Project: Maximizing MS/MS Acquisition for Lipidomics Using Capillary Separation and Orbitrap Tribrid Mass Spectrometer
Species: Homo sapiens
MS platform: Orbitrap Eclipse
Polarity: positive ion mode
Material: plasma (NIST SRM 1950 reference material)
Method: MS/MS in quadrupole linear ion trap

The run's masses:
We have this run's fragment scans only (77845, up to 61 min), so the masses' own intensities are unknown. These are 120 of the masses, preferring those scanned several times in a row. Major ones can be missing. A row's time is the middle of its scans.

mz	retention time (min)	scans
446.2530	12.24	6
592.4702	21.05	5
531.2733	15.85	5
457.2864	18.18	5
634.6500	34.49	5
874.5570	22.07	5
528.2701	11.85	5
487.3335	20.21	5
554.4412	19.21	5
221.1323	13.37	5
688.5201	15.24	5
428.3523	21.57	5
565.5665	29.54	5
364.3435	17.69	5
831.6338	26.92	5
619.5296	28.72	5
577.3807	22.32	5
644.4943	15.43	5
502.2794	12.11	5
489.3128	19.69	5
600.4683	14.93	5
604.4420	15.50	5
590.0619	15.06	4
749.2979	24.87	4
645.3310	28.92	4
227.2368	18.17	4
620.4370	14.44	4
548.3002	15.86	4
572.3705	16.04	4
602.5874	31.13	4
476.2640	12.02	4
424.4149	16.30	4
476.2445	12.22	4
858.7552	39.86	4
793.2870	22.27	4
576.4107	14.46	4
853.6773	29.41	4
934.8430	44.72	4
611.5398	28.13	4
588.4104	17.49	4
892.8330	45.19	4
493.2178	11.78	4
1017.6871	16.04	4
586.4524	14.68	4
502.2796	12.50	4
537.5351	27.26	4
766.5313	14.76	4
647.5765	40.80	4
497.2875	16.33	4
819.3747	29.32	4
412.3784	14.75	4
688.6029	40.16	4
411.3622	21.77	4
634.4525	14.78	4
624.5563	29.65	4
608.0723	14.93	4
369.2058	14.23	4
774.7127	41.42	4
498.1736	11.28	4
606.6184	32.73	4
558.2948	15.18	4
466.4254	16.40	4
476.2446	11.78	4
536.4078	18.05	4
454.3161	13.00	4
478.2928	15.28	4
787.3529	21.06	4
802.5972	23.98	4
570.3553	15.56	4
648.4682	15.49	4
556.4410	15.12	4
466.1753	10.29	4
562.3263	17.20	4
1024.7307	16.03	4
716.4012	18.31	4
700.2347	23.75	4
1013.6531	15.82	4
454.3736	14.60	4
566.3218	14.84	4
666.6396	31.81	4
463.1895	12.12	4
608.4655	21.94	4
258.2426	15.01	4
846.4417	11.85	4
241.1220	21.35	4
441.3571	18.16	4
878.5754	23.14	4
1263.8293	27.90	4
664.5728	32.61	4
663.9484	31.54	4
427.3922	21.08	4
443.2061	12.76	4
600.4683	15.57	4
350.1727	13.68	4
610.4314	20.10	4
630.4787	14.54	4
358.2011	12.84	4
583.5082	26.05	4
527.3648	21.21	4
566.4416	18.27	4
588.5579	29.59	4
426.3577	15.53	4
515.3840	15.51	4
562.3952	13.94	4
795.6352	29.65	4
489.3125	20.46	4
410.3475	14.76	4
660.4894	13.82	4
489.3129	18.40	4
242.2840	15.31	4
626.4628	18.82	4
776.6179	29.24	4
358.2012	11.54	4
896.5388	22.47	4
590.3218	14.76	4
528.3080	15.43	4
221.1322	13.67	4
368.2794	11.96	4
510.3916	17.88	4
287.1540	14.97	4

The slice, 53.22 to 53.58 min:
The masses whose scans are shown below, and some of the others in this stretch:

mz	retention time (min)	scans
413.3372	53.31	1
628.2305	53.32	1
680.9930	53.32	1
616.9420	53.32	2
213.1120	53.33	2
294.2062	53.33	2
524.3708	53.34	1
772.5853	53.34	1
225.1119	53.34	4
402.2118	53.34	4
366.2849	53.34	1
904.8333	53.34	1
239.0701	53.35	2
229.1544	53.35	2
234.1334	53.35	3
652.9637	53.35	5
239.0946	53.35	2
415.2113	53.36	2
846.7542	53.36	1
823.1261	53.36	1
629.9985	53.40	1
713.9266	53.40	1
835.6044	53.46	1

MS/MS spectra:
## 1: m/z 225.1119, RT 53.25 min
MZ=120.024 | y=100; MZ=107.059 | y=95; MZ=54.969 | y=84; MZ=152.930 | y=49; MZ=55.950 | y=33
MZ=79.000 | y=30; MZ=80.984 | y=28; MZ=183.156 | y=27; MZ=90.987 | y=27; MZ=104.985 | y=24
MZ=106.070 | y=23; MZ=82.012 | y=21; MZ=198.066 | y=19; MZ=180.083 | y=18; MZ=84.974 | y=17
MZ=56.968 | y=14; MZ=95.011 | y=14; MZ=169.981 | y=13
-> The ion is C12H17O4+. A better scan would help confirm this. Much of the strong signal is not assigned to this ion.

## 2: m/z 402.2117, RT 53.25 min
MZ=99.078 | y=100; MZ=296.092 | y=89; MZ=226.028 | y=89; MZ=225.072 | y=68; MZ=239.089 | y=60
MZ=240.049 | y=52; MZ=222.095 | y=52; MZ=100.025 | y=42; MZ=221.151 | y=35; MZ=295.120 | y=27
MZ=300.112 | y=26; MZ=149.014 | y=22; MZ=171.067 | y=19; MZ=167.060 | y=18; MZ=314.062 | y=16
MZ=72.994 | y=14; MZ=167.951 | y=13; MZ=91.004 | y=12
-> Likely siloxane background ion. A better scan would help confirm this.

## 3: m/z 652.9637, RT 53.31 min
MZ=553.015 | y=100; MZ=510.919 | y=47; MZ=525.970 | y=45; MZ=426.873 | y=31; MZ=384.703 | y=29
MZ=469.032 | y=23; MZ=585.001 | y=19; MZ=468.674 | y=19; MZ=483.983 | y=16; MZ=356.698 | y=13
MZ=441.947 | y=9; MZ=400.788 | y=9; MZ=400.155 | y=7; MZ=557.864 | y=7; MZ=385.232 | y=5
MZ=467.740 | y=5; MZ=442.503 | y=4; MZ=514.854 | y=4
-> Likely inorganic or metal-containing ion.

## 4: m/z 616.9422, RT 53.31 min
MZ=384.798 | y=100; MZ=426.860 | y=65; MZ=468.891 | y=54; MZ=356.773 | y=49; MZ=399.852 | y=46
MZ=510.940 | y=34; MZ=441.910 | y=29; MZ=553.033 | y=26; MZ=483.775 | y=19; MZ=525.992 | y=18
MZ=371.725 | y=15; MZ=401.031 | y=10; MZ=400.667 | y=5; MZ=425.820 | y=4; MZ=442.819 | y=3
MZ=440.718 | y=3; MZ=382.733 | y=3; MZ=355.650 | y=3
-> Likely inorganic or metal-containing ion.

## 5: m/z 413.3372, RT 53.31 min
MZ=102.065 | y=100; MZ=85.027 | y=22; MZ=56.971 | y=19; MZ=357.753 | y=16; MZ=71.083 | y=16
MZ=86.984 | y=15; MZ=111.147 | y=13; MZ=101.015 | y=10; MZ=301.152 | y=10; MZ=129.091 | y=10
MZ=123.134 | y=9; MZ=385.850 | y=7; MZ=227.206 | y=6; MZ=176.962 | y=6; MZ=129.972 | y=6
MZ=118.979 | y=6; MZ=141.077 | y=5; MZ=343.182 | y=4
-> Unassigned.

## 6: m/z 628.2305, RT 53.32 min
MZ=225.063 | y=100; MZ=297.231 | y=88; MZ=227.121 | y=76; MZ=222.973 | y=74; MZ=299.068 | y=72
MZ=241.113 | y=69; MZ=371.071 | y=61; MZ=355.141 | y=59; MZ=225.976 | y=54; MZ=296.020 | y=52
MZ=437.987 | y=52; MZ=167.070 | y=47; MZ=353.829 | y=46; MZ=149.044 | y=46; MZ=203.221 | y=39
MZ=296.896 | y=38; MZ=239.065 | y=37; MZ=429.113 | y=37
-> Unassigned.

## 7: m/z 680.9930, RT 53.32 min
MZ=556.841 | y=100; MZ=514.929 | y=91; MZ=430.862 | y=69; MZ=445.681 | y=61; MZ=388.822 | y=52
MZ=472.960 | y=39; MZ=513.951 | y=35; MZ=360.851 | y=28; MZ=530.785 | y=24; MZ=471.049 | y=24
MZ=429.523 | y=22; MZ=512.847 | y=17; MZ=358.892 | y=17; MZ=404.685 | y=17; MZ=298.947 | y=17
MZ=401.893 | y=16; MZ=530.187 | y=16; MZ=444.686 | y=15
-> Likely inorganic or metal-containing ion.

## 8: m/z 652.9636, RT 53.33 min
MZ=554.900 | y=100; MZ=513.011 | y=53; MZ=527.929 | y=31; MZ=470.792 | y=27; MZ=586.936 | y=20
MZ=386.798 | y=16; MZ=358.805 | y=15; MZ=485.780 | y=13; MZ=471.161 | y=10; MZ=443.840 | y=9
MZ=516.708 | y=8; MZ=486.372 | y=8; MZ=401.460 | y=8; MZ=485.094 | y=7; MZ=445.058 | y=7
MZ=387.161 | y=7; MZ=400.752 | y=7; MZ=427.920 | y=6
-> Likely inorganic or metal-containing ion.

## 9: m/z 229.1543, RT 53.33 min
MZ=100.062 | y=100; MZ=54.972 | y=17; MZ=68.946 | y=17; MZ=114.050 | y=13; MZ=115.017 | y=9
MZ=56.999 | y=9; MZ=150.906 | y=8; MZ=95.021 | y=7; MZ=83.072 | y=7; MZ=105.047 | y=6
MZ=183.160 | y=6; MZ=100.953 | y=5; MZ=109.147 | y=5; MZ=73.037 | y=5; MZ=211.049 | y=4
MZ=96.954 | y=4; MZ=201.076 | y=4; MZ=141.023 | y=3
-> Ion formula probably C11H21N2O3+. A better scan would help confirm this.

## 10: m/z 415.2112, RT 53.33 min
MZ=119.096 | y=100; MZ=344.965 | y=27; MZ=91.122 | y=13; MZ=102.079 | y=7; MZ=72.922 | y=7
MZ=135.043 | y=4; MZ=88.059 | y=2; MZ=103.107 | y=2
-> Ion formula probably C24H31O6+. A better scan would help confirm this. Much of the strong signal is not assigned to this ion.

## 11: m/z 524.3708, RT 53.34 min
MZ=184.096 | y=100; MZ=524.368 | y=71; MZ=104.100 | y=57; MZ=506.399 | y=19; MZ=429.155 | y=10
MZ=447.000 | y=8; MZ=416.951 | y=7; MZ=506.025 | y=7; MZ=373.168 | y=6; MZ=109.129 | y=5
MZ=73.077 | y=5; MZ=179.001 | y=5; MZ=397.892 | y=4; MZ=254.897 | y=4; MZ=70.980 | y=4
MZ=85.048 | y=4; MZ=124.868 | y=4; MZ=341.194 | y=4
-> Ion formula probably C26H55NO7P+.
Assigned peaks:
184.096 C9H14NO3+
524.368 C26H55NO7P+ precursor

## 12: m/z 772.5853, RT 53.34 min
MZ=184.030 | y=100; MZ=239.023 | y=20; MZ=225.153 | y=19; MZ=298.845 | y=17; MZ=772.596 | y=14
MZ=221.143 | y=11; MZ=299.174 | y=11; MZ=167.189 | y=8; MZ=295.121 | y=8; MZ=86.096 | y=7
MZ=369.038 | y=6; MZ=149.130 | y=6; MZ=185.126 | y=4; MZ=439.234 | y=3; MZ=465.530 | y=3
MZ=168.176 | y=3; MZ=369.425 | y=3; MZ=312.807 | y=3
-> Ion formula probably C43H83NO8P+.
Assigned peaks:
86.096 C5H12N+

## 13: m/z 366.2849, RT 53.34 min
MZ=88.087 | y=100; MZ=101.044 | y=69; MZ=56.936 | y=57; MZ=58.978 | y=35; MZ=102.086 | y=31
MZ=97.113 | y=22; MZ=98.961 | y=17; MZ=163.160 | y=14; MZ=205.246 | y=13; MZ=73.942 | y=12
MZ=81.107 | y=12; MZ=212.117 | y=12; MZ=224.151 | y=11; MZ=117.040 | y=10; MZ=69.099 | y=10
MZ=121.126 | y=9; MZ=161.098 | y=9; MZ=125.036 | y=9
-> Unknown.

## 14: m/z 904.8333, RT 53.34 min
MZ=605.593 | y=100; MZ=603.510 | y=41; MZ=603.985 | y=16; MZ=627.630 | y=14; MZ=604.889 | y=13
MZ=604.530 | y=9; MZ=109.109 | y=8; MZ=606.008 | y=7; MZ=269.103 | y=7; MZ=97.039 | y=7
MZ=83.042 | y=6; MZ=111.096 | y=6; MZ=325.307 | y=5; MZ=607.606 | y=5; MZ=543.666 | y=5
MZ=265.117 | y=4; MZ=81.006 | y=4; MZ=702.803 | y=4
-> Ion formula probably C57H110NO6+.

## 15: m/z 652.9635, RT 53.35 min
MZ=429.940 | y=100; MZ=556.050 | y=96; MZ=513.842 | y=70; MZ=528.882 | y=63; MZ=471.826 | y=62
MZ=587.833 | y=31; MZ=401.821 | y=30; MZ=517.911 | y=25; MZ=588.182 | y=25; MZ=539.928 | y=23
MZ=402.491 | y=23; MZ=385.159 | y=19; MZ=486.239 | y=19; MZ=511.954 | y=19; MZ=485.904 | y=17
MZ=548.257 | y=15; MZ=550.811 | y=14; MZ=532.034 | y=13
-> Likely inorganic or metal-containing ion.

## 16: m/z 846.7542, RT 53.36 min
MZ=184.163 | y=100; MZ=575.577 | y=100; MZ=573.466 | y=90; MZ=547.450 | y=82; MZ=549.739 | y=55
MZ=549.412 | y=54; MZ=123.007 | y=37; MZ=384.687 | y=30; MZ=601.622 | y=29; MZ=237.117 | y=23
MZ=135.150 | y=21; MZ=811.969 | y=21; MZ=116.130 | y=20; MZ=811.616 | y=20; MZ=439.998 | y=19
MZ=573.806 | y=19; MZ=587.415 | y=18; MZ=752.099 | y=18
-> Ion formula probably C53H100NO6+. Much of the strong signal is not assigned to this ion.

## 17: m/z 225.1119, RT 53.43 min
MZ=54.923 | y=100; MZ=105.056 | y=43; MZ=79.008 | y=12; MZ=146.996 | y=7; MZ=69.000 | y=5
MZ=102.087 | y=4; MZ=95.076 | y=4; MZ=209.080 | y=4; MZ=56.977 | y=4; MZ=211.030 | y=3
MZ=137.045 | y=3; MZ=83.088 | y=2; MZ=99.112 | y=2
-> The ion is C12H17O4+. A better scan would help confirm this.

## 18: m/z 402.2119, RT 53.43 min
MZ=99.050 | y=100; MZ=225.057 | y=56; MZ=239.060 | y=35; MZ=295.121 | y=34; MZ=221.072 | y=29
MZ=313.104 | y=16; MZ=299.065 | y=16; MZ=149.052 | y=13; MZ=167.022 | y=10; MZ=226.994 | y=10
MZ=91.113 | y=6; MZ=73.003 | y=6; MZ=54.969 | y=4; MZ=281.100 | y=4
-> Likely siloxane background ion. A better scan would help confirm this.

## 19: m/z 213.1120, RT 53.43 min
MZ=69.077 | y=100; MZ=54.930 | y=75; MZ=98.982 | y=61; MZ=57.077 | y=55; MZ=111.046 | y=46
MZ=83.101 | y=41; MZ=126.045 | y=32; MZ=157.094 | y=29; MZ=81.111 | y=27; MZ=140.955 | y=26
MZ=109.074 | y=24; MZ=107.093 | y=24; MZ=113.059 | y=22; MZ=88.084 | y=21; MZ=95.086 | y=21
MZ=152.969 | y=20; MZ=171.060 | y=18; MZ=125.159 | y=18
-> Ion formula probably C11H17O4+. This spectrum alone may not be enough to confirm it. Much of the strong signal is not assigned to this ion.

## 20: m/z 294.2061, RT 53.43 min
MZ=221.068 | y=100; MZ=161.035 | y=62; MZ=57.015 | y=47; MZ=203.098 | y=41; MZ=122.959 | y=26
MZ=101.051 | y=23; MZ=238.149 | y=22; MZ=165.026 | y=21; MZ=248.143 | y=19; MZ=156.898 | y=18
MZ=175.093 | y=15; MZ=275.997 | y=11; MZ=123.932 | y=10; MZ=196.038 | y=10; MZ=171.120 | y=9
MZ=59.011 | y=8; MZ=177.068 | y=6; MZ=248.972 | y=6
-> Ion formula probably C17H28NO3+. Much of the strong signal is not assigned to this ion.

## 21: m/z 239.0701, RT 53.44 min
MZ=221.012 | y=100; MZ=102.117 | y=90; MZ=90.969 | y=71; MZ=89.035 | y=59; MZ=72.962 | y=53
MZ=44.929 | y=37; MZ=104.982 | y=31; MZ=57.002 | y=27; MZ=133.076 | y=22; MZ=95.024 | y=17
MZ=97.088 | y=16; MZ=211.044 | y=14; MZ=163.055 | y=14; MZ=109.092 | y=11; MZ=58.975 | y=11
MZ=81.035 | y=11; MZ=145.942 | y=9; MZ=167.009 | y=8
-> No confident match or formula.

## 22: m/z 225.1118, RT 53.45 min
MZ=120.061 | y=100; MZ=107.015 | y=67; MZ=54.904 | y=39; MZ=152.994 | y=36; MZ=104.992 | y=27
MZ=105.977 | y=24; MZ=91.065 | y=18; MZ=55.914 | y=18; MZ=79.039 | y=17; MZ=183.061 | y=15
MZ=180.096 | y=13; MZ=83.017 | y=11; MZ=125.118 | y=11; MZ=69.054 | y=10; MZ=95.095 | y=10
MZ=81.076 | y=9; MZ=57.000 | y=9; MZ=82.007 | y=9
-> The ion is C12H17O4+. A better scan would help confirm this. Much of the strong signal is not assigned to this ion.

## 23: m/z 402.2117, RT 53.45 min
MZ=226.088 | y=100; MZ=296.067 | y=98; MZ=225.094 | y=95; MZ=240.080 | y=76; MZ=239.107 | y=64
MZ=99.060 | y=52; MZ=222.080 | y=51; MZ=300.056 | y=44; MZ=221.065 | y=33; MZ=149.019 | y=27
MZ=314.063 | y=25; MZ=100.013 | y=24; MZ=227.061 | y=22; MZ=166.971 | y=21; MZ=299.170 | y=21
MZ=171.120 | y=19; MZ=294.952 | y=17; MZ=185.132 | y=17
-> Likely siloxane background ion. A better scan would help confirm this.

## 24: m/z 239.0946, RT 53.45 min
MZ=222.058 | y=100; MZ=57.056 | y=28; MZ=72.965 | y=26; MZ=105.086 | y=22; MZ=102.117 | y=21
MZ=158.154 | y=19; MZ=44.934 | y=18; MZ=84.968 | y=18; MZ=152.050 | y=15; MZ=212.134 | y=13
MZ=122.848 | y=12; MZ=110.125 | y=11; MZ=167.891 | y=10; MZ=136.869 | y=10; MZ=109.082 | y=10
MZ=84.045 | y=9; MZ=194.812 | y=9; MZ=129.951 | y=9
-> Not annotated.

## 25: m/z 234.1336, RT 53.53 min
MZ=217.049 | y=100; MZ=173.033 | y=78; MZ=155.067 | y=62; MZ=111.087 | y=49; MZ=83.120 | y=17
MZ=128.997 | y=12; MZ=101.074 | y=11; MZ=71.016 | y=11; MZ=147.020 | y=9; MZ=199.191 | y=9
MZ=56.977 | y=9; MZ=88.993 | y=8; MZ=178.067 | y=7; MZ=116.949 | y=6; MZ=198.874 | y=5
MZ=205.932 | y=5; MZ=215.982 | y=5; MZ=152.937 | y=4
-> Ion formula probably C10H20NO5+. Much of the strong signal is not assigned to this ion.

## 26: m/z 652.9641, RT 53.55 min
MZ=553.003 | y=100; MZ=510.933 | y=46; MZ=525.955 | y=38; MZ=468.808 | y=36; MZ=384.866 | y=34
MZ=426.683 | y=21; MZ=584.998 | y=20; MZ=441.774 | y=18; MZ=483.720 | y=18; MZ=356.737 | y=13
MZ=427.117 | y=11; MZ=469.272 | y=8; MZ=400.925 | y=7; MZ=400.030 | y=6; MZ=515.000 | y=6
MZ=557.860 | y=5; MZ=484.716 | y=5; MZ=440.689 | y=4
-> Likely inorganic or metal-containing ion.

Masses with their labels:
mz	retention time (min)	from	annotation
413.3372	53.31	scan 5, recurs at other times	unlabelled (perhaps background, or a peak's tail)
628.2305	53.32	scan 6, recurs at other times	unlabelled (perhaps background, or a peak's tail)
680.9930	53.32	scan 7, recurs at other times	probably an inorganic or metal-containing ion (perhaps background, or a peak's tail)
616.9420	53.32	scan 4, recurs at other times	probably an inorganic or metal-containing ion (perhaps background, or a peak's tail)
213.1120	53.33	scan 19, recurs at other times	tentatively C11H17O4+ (the spectrum may be mixed) (perhaps background, or a peak's tail)
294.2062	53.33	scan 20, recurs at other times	tentatively C17H28NO3+ (the spectrum may be mixed) (perhaps background, or a peak's tail)
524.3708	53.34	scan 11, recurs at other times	tentatively C26H55NO7P+ (perhaps background, or a peak's tail)
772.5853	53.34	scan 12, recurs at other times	tentatively C43H83NO8P+ (perhaps background, or a peak's tail)
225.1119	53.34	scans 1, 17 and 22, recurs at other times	probably C12H17O4+ (the spectrum may be mixed) (perhaps background, or a peak's tail)
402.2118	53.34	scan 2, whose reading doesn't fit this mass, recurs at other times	unlabelled (perhaps background, or a peak's tail)
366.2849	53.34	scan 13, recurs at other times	unlabelled (perhaps background, or a peak's tail)
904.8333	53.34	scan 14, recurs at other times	tentatively C57H110NO6+ (perhaps background, or a peak's tail)
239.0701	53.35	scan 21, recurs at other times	unlabelled (perhaps background, or a peak's tail)
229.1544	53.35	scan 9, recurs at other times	tentatively C11H21N2O3+ (perhaps background, or a peak's tail)
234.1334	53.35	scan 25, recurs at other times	tentatively C10H20NO5+ (the spectrum may be mixed) (perhaps background, or a peak's tail)
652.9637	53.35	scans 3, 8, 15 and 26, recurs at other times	probably an inorganic or metal-containing ion (perhaps background, or a peak's tail)
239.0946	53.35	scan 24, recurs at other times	unlabelled (perhaps background, or a peak's tail)
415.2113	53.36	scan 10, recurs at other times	tentatively C24H31O6+ (the spectrum may be mixed) (perhaps background, or a peak's tail)
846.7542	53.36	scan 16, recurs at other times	tentatively C53H100NO6+ (the spectrum may be mixed) (perhaps background, or a peak's tail)
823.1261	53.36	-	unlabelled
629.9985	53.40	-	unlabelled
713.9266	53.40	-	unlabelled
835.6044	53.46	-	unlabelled